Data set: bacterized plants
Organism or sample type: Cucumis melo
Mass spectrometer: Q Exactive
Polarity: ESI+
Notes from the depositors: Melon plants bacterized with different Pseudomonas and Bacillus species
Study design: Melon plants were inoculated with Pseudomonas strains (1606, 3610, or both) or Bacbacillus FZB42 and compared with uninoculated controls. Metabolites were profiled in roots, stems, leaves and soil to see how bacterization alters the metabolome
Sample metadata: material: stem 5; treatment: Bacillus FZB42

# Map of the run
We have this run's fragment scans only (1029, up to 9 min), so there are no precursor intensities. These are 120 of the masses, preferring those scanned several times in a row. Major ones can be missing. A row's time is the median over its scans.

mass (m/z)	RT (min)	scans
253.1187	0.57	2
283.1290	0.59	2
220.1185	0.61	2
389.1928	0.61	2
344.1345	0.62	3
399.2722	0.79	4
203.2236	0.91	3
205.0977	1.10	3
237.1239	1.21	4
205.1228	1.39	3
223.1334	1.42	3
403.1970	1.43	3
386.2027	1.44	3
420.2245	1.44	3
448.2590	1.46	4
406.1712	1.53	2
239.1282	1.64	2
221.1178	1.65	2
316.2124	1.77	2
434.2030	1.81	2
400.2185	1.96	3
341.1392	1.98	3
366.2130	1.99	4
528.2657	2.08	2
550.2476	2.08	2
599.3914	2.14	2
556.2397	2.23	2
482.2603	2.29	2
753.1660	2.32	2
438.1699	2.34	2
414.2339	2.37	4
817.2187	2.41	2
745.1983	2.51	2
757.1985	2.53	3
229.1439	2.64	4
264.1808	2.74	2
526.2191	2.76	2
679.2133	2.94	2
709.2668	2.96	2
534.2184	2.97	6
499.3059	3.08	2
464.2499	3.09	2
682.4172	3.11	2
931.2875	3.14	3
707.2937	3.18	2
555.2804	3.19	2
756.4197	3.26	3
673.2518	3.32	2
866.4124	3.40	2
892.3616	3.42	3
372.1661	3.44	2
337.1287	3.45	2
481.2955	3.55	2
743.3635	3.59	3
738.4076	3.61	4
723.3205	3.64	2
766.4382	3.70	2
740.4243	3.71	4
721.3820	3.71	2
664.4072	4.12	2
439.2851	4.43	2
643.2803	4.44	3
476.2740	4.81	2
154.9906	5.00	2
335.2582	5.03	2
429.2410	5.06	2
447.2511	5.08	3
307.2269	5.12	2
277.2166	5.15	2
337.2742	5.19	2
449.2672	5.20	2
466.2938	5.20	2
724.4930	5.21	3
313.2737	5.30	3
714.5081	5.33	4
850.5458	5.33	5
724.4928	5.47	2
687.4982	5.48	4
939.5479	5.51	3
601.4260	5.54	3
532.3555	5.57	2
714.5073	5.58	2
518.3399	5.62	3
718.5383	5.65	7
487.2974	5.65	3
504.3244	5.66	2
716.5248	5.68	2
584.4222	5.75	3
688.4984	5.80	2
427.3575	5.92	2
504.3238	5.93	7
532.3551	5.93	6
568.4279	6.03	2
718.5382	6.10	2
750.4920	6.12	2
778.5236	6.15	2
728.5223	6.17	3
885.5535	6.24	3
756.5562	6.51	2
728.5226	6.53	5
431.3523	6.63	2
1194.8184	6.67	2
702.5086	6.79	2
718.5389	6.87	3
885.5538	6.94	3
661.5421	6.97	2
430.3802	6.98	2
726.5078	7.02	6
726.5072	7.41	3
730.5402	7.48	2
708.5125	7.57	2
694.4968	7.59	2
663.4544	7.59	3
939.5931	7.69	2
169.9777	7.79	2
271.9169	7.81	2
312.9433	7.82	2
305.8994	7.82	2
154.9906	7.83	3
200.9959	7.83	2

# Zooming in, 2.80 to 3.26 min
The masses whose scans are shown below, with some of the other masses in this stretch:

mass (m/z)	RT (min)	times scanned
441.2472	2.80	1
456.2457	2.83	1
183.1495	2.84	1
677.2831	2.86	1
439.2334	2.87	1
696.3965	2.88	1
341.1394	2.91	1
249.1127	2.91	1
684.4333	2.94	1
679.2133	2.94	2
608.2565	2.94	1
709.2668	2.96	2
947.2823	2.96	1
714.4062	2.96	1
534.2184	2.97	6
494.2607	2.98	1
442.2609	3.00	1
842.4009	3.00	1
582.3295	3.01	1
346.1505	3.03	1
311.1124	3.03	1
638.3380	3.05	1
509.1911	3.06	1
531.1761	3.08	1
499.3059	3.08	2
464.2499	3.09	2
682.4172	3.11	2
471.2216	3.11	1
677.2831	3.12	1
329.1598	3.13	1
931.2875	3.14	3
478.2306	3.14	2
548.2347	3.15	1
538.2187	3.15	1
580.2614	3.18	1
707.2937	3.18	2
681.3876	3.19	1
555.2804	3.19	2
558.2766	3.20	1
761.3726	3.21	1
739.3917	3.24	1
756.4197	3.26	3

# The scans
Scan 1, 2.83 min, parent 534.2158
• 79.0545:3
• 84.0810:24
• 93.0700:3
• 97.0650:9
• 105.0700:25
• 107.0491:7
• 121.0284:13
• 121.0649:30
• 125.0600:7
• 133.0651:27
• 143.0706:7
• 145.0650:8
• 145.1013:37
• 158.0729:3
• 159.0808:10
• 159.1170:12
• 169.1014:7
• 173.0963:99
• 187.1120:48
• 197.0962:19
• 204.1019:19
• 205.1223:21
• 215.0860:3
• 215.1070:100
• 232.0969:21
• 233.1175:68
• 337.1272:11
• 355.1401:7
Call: Ion formula C23H36NO13+; adduct and structure open. (p = 1.00).
Peak formulas, by exact mass:
  355.1401: C17H23O8+ (loss of C6H13NO5)
  233.1175: C14H17O3+
  232.0969: C13H14NO3+
  215.1070: C14H15O2+
  205.1223: C13H17O2+
  204.1019: C12H14NO2+
  197.0962: C14H13O+
  187.1120: C13H15O+
  173.0963: C12H13O+
  169.1014: C13H13+
  159.1170: C12H15+
  159.0808: C11H11O+
  145.1013: C11H13+
  145.0650: C10H9O+
  143.0706: C7H11O3+
  133.0651: C9H9O+
  125.0600: C7H9O2+
  121.0649: C8H9O+
  121.0284: C7H5O2+
  107.0491: C7H7O+
  105.0700: C8H9+
  97.0650: C6H9O+

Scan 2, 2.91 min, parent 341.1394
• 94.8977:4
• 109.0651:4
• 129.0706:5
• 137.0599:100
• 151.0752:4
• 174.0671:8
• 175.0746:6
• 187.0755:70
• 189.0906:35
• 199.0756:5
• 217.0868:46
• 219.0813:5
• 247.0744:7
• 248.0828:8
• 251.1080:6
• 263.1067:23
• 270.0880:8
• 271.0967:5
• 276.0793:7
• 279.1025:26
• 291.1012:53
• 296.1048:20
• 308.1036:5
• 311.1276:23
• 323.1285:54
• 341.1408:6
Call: Ion formula C20H21O5+; adduct and structure open. (p = 1.00).
Peak formulas, by exact mass:
  341.1408: C20H21O5+ precursor
  323.1285: C20H19O4+ (loss of H2O)
  311.1276: C19H19O4+ (loss of CH2O)
  296.1048: C18H16O4+•
  291.1012: C19H15O3+
  279.1025: C18H15O3+ (loss of C2H6O2)
  271.0967: C16H15O4+ (loss of C4H6O)
  263.1067: C18H15O2+ (loss of C2H6O3)
  251.1080: C17H15O2+ (loss of C3H6O3)
  219.0813: C16H11O+ (loss of C4H10O4)
  217.0868: C13H13O3+ (loss of C7H8O2)
  199.0756: C13H11O2+ (loss of C7H10O3)
  189.0906: C12H13O2+ (loss of C8H8O3)
  187.0755: C12H11O2+ (loss of C8H10O3)
  175.0746: C11H11O2+ (loss of C9H10O3)
  137.0599: C8H9O2+
  129.0706: C10H9+

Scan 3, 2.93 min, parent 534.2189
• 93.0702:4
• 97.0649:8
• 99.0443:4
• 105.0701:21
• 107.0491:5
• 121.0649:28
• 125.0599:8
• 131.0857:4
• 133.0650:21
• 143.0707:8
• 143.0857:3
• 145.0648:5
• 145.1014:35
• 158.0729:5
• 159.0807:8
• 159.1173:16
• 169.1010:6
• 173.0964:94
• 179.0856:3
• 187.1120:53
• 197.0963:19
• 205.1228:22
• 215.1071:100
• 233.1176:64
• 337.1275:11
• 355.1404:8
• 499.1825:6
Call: Likely formula C23H32O13 ([M+NH4]+, ion C23H36NO13+). (p = 1.00).
Peak formulas, by exact mass:
  499.1825: C23H31O12+ (loss of H2O + NH3)
  355.1404: C17H23O8+ (loss of C6H13NO5)
  337.1275: C17H21O7+ (loss of C6H15NO6)
  233.1176: C14H17O3+
  215.1071: C14H15O2+
  205.1228: C13H17O2+
  197.0963: C14H13O+
  187.1120: C13H15O+
  173.0964: C12H13O+
  169.1010: C13H13+
  159.1173: C12H15+
  159.0807: C11H11O+
  145.1014: C11H13+
  145.0648: C10H9O+
  143.0707: C7H11O3+
  133.0650: C9H9O+
  131.0857: C10H11+
  125.0599: C7H9O2+
  121.0649: C8H9O+
  107.0491: C7H7O+
  105.0701: C8H9+
  99.0443: C5H7O2+
  97.0649: C6H9O+

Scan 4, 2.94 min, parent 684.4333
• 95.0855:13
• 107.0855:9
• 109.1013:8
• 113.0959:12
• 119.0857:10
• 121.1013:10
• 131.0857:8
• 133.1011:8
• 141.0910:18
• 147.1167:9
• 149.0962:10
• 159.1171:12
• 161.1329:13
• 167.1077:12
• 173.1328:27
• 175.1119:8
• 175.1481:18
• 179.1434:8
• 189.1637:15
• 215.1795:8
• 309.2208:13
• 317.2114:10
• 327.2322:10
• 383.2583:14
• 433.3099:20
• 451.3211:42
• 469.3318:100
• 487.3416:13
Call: Likely formula C36H58O11 ([M+NH4]+, ion C36H62NO11+). (p = 0.96).
Peak formulas, by exact mass:
  487.3416: C30H47O5+ (loss of C6H15NO6)
  327.2322: C22H31O2+
  317.2114: C20H29O3+
  309.2208: C22H29O+
  215.1795: C16H23+
  189.1637: C14H21+
  179.1434: C12H19O+
  175.1481: C13H19+
  175.1119: C12H15O+
  173.1328: C13H17+
  167.1077: C10H15O2+
  161.1329: C12H17+
  159.1171: C12H15+
  149.0962: C10H13O+
  147.1167: C11H15+
  141.0910: C8H13O2+
  133.1011: C10H13+
  131.0857: C10H11+
  121.1013: C9H13+
  119.0857: C9H11+
  113.0959: C7H13O+
  109.1013: C8H13+
  107.0855: C8H11+
  95.0855: C7H11+

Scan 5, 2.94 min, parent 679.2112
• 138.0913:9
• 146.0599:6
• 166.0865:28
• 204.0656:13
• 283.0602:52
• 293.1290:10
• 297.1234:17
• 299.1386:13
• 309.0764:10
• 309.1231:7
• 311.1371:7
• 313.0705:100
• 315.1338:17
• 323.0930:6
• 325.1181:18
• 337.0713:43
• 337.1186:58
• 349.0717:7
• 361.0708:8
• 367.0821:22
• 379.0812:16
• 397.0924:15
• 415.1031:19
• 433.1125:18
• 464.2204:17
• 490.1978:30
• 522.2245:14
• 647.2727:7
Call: Tentative formulas, best first: C32H36N2NaO13+ 0.08. By mass alone: 138.0913 C8H12NO+.

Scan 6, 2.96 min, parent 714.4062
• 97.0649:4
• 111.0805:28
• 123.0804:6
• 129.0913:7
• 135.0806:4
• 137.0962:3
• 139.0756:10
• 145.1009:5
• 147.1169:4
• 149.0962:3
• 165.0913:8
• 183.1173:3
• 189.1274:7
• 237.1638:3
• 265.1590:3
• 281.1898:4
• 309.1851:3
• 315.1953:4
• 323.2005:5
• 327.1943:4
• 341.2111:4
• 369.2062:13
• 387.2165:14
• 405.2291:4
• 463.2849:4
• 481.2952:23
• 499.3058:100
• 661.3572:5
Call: Ion formula C36H60NO13+; adduct and structure open. Much of the strong signal is not assigned to this ion.

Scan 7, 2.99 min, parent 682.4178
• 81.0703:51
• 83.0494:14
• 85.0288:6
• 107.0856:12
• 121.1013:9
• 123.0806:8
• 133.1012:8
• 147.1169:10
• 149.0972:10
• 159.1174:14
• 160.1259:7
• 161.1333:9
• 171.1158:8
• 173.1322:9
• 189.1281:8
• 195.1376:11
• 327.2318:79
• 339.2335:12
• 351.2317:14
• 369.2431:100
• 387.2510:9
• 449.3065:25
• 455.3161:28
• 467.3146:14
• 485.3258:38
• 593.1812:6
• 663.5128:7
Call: Likely formula C36H56O11 ([M+NH4]+, ion C36H60NO11+). (p = 0.97). Class: Steroids and steroid derivatives.
Peak formulas, by exact mass:
  485.3258: C30H45O5+ (loss of C6H15NO6)
  455.3161: C29H43O4+
  369.2431: C24H33O3+
  351.2317: C24H31O2+
  339.2335: C23H31O2+
  327.2318: C22H31O2+
  195.1376: C12H19O2+
  189.1281: C13H17O+
  173.1322: C13H17+
  161.1333: C12H17+
  159.1174: C12H15+
  149.0972: C10H13O+
  147.1169: C11H15+
  133.1012: C10H13+
  123.0806: C8H11O+
  121.1013: C9H13+
  107.0856: C8H11+
  85.0288: C4H5O2+
  83.0494: C5H7O+
  81.0703: C6H9+

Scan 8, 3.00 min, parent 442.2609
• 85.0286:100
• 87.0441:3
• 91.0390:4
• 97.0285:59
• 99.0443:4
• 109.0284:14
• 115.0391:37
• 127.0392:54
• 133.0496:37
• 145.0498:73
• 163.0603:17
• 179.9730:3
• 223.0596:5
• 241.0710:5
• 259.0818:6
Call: Tentative formulas, best first: C26H36NO5+ 0.38. By mass alone: 163.0603 C6H11O5+, 145.0498 C6H9O4+, 127.0392 C6H7O3+, 115.0391 C5H7O3+, 109.0284 C6H5O2+, 97.0285 C5H5O2+, 85.0286 C4H5O2+.

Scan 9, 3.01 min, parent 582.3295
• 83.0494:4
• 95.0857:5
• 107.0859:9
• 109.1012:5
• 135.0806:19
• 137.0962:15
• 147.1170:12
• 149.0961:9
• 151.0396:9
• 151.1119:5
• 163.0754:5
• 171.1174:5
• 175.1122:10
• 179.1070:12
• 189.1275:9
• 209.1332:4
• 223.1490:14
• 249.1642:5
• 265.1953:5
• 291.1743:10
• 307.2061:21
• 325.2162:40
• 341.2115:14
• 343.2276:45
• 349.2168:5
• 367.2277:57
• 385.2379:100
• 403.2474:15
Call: [M+NH4]+ of C30H44O10; a weak lead is CC(=O)C1C(O)CC2(C)C3CC=C4C(CC(OC5OC(CO)C(O)C(O)C5O)C(=O)C4(C)C)C3(C)C(=O)CC12C or something close to it. (p = 0.51). Class: Steroids and steroid derivatives.
Peak formulas, by exact mass:
  403.2474: C24H35O5+ (loss of C6H13NO5)
  385.2379: C24H33O4+ (loss of C6H15NO6)
  343.2276: C22H31O3+
  341.2115: C22H29O3+
  325.2162: C22H29O2+
  307.2061: C22H27O+
  291.1743: C21H23O+
  265.1953: C20H25+
  249.1642: C19H21+
  223.1490: C17H19+
  209.1332: C16H17+
  189.1275: C13H17O+
  179.1070: C11H15O2+
  175.1122: C12H15O+
  171.1174: C13H15+
  163.0754: C10H11O2+
  151.1119: C10H15O+
  151.0396: C8H7O3+
  149.0961: C10H13O+
  147.1170: C11H15+
  137.0962: C9H13O+
  135.0806: C9H11O+
  109.1012: C8H13+
  107.0859: C8H11+
  95.0857: C7H11+
  83.0494: C5H7O+
Chance of each structure for C30H44O10 [M+NH4]+:
  CC(=O)C1C(O)CC2(C)C3CC=C4C(CC(OC5OC(CO)C(O)C(O)C5O)C(=O)C4(C)C)C3(C)C(=O)CC12C, p=0.39
  other, p=0.61

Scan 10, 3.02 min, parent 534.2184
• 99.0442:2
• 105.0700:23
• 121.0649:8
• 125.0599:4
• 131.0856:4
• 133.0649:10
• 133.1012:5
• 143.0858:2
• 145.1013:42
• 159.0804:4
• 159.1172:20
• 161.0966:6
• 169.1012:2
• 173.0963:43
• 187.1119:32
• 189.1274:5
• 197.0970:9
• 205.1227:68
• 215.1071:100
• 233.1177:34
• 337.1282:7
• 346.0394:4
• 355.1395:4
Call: Likely formula C23H32O13 ([M+NH4]+, ion C23H36NO13+). (p = 0.98).
Peak formulas, by exact mass:
  355.1395: C17H23O8+ (loss of C6H13NO5)
  337.1282: C17H21O7+ (loss of C6H15NO6)
  233.1177: C14H17O3+
  215.1071: C14H15O2+
  205.1227: C13H17O2+
  197.0970: C14H13O+
  189.1274: C13H17O+
  187.1119: C13H15O+
  173.0963: C12H13O+
  161.0966: C11H13O+
  159.1172: C12H15+
  145.1013: C11H13+
  133.1012: C10H13+
  133.0649: C9H9O+
  131.0856: C10H11+
  125.0599: C7H9O2+
  121.0649: C8H9O+
  105.0700: C8H9+

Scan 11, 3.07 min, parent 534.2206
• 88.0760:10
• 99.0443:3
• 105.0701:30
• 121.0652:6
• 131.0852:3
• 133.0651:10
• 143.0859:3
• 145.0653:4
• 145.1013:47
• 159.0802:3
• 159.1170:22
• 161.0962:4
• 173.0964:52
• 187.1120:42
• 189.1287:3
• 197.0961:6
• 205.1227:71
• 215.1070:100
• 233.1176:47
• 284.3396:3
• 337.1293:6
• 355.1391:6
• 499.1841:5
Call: Likely formula C23H32O13 ([M+NH4]+, ion C23H36NO13+). (p = 0.98).
Peak formulas, by exact mass:
  355.1391: C17H23O8+ (loss of C6H13NO5)
  337.1293: C17H21O7+ (loss of C6H15NO6)
  233.1176: C14H17O3+
  215.1070: C14H15O2+
  205.1227: C13H17O2+
  197.0961: C14H13O+
  187.1120: C13H15O+
  173.0964: C12H13O+
  161.0962: C11H13O+
  159.1170: C12H15+
  145.1013: C11H13+
  133.0651: C9H9O+
  121.0652: C8H9O+
  105.0701: C8H9+

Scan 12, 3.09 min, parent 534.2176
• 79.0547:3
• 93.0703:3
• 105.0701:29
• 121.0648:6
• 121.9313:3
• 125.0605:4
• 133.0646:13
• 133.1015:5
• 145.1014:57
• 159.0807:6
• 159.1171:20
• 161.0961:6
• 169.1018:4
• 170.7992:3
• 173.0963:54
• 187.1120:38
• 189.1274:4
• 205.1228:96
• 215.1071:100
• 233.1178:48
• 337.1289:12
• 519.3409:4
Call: Likely formula C23H32O13 ([M+NH4]+, ion C23H36NO13+). (p = 0.97).
Peak formulas, by exact mass:
  337.1289: C17H21O7+ (loss of C6H15NO6)
  233.1178: C14H17O3+
  215.1071: C14H15O2+
  205.1228: C13H17O2+
  187.1120: C13H15O+
  173.0963: C12H13O+
  169.1018: C13H13+
  161.0961: C11H13O+
  159.1171: C12H15+
  159.0807: C11H11O+
  145.1014: C11H13+
  133.1015: C10H13+
  133.0646: C9H9O+
  121.0648: C8H9O+
  105.0701: C8H9+

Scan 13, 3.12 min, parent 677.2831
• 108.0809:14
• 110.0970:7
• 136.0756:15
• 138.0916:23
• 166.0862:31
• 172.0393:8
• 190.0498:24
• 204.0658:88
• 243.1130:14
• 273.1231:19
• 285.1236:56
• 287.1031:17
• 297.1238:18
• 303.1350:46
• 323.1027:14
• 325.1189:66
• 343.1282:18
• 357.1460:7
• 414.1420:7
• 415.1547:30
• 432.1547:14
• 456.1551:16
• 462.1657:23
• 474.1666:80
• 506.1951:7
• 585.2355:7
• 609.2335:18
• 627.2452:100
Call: Likely formula C35H40N4O10 ([M+H]+, ion C35H41N4O10+). (p = 0.99). Class: Tetrapyrroles and derivatives.
Peak formulas, by exact mass:
  627.2452: C34H35N4O8+
  609.2335: C34H33N4O7+
  585.2355: C32H33N4O7+ (loss of C3H8O3)
  506.1951: C32H28NO5+
  474.1666: C26H24N3O6+
  462.1657: C25H24N3O6+
  456.1551: C26H22N3O5+
  432.1547: C24H22N3O5+
  415.1547: C26H23O5+
  357.1460: C19H21N2O5+
  343.1282: C18H19N2O5+
  325.1189: C18H17N2O4+
  323.1027: C18H15N2O4+
  303.1350: C16H19N2O4+
  297.1238: C17H17N2O3+
  287.1031: C15H15N2O4+
  285.1236: C16H17N2O3+
  273.1231: C15H17N2O3+
  243.1130: C14H15N2O2+
  204.0658: C11H10NO3+
  190.0498: C10H8NO3+
  172.0393: C10H6NO2+
  166.0862: C9H12NO2+
  138.0916: C8H12NO+
  136.0756: C8H10NO+
  110.0970: C7H12N+
  108.0809: C7H10N+

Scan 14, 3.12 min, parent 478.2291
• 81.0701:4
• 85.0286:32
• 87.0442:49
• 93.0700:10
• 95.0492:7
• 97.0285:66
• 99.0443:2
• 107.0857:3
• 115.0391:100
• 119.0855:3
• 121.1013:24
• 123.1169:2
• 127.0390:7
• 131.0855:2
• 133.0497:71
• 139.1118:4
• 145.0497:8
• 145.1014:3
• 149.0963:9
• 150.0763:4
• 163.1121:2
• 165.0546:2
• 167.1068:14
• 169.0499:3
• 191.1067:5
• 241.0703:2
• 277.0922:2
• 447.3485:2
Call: Likely formula C21H32O11 ([M+NH4]+, ion C21H36NO11+). (p = 0.98).
Peak formulas, by exact mass:
  191.1067: C12H15O2+
  167.1068: C10H15O2+
  150.0763: C5H12NO4+
  149.0963: C10H13O+
  145.0497: C6H9O4+
  139.1118: C9H15O+
  133.0497: C5H9O4+
  127.0390: C6H7O3+
  121.1013: C9H13+
  115.0391: C5H7O3+
  97.0285: C5H5O2+
  95.0492: C6H7O+
  93.0700: C7H9+
  87.0442: C4H7O2+
  85.0286: C4H5O2+

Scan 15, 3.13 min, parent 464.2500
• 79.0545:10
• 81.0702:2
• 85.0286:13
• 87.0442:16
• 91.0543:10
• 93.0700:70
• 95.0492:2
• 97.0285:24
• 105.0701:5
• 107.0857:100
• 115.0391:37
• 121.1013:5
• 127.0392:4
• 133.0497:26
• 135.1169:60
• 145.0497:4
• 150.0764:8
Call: [M+NH4]+ of C21H34O10; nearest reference CC1(C)C2CC=C(COC3OC(COC4OCC(O)(CO)C4O)C(O)C(O)C3O)C1C2, or a close isomer. Compound class: Prenol lipids.
Peak formulas, by exact mass:
  150.0764: C5H12NO4+
  145.0497: C6H9O4+
  135.1169: C10H15+
  133.0497: C5H9O4+
  127.0392: C6H7O3+
  115.0391: C5H7O3+
  107.0857: C8H11+
  105.0701: C8H9+
  97.0285: C5H5O2+
  93.0700: C7H9+
  91.0543: C7H7+
  87.0442: C4H7O2+
  85.0286: C4H5O2+
  79.0545: C6H7+

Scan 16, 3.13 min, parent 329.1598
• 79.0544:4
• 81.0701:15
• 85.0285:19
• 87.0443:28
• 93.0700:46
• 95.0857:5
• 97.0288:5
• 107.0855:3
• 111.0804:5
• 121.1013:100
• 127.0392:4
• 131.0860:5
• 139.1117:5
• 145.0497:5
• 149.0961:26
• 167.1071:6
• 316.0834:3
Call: Ion formula C16H25O7+; adduct and structure open. (p = 1.00).
Peak formulas, by exact mass:
  167.1071: C10H15O2+ (loss of C6H10O5)
  149.0961: C10H13O+ (loss of C6H12O6)
  145.0497: C6H9O4+ (loss of C10H16O3)
  139.1117: C9H15O+ (loss of C7H10O6)
  131.0860: C10H11+ (loss of C6H14O7)
  127.0392: C6H7O3+
  121.1013: C9H13+
  111.0804: C7H11O+
  97.0288: C5H5O2+
  95.0857: C7H11+
  93.0700: C7H9+
  87.0443: C4H7O2+
  85.0285: C4H5O2+
  81.0701: C6H9+

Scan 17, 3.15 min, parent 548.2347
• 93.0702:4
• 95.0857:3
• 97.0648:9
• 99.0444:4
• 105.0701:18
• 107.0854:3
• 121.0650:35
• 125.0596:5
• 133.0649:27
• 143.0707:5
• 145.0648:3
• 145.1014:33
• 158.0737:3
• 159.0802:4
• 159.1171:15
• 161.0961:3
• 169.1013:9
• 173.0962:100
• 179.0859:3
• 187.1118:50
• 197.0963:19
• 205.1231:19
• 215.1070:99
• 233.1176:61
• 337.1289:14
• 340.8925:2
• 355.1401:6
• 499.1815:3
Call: Likely formula C24H34O13 ([M+NH4]+, ion C24H38NO13+). (p = 0.88).
Peak formulas, by exact mass:
  355.1401: C17H23O8+ (loss of C7H15NO5)
  337.1289: C17H21O7+
  233.1176: C14H17O3+
  215.1070: C14H15O2+
  205.1231: C13H17O2+
  197.0963: C14H13O+
  187.1118: C13H15O+
  173.0962: C12H13O+
  169.1013: C13H13+
  159.1171: C12H15+
  145.1014: C11H13+
  143.0707: C7H11O3+
  133.0649: C9H9O+
  125.0596: C7H9O2+
  121.0650: C8H9O+
  105.0701: C8H9+
  99.0444: C5H7O2+
  97.0648: C6H9O+
  93.0702: C7H9+

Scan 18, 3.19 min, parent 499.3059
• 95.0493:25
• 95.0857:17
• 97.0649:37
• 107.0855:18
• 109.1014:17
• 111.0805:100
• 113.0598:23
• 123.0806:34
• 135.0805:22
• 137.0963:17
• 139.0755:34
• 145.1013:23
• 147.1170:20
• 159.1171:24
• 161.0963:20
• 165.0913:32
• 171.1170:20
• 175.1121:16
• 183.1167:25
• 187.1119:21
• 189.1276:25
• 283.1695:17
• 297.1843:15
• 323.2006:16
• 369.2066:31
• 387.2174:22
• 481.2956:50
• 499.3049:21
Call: Ion formula C30H43O6+; adduct and structure open. (p = 1.00). Class: Steroids and steroid derivatives.
Peak formulas, by exact mass:
  499.3049: C30H43O6+ precursor
  481.2956: C30H41O5+ (loss of H2O)
  387.2174: C23H31O5+ (loss of C7H12O)
  369.2066: C23H29O4+ (loss of C7H14O2)
  323.2006: C22H27O2+ (loss of C8H16O4)
  297.1843: C20H25O2+
  283.1695: C19H23O2+
  189.1276: C13H17O+
  187.1119: C13H15O+
  183.1167: C14H15+
  175.1121: C12H15O+
  171.1170: C13H15+
  165.0913: C10H13O2+
  161.0963: C11H13O+
  159.1171: C12H15+
  147.1170: C11H15+
  145.1013: C11H13+
  139.0755: C8H11O2+
  137.0963: C9H13O+
  135.0805: C9H11O+
  123.0806: C8H11O+
  113.0598: C6H9O2+
  111.0805: C7H11O+
  109.1014: C8H13+
  107.0855: C8H11+
  97.0649: C6H9O+
  95.0857: C7H11+
  95.0493: C6H7O+

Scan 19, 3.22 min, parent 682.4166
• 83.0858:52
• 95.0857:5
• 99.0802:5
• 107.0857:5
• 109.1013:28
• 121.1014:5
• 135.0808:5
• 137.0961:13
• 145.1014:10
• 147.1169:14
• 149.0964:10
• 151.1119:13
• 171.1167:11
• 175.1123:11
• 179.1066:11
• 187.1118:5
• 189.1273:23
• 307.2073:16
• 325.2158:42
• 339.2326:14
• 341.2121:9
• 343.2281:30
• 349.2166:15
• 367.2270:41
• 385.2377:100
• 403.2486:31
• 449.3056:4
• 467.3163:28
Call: Likely formula C36H56O11 ([M+NH4]+, ion C36H60NO11+). (p = 0.99). Class: Steroids and steroid derivatives.
Peak formulas, by exact mass:
  403.2486: C24H35O5+
  385.2377: C24H33O4+
  367.2270: C24H31O3+
  349.2166: C24H29O2+
  343.2281: C22H31O3+
  341.2121: C22H29O3+
  339.2326: C23H31O2+
  325.2158: C22H29O2+
  189.1273: C13H17O+
  187.1118: C13H15O+
  179.1066: C11H15O2+
  175.1123: C12H15O+
  171.1167: C13H15+
  151.1119: C10H15O+
  149.0964: C10H13O+
  147.1169: C11H15+
  145.1014: C11H13+
  137.0961: C9H13O+
  135.0808: C9H11O+
  121.1014: C9H13+
  109.1013: C8H13+
  107.0857: C8H11+
  99.0802: C6H11O+
  95.0857: C7H11+
  83.0858: C6H11+

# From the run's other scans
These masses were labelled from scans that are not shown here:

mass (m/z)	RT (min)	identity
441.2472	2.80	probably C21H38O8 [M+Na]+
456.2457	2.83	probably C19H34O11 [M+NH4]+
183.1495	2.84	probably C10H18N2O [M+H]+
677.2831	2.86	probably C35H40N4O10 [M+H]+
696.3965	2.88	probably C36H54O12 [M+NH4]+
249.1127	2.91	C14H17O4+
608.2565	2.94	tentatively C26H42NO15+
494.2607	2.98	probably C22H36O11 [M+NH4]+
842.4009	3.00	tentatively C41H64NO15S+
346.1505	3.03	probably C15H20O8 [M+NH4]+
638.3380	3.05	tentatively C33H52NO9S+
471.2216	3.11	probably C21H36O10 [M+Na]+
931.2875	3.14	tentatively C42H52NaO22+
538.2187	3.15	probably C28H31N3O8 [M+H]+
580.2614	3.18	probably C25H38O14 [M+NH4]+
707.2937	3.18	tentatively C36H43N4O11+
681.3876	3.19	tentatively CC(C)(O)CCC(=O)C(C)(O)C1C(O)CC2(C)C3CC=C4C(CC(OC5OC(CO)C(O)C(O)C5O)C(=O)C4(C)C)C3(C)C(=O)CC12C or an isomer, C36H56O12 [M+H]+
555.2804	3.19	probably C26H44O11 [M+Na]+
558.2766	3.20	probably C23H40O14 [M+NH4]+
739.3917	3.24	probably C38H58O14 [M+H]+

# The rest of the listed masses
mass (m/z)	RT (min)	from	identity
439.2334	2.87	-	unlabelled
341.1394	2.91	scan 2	C20H21O5+
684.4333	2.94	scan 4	probably C36H58O11 [M+NH4]+
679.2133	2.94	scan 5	unlabelled
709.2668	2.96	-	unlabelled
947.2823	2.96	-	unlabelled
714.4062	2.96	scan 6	probably C36H60NO13+ (the spectrum may be mixed)
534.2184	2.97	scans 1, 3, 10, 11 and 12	probably C23H32O13 [M+NH4]+
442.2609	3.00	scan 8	unlabelled
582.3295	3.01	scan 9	tentatively CC(=O)C1C(O)CC2(C)C3CC=C4C(CC(OC5OC(CO)C(O)C(O)C5O)C(=O)C4(C)C)C3(C)C(=O)CC12C or an isomer, C30H44O10 [M+NH4]+
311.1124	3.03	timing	probably [M+H-H2O]+ of the molecule that gives 346.1505 (C15H20O8)
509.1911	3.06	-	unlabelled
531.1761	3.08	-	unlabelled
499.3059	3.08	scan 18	C30H43O6+
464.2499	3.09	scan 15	tentatively CC1(C)C2CC=C(COC3OC(COC4OCC(O)(CO)C4O)C(O)C(O)C3O)C1C2 or an isomer, C21H34O10 [M+NH4]+
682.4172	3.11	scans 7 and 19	probably C36H56O11 [M+NH4]+
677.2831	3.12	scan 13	probably C35H40N4O10 [M+H]+
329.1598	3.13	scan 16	C16H25O7+
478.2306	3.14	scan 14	probably C21H32O11 [M+NH4]+
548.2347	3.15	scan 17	probably C24H34O13 [M+NH4]+
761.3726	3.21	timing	probably [M+Na]+ of the molecule that gives 739.3917 (C38H58O14)
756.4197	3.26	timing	probably [M+NH4]+ of the molecule that gives 739.3917 (C38H58O14)

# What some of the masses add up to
- At 3.03 min, 2 masses probably come from one molecule, C15H20O8: 346.1505 [M+NH4]+ and 311.1124 [M+H-H2O]+.
- At 3.24 min, 3 masses probably come from one molecule, C38H58O14: 739.3917 [M+H]+, 761.3726 [M+Na]+ and 756.4197 [M+NH4]+.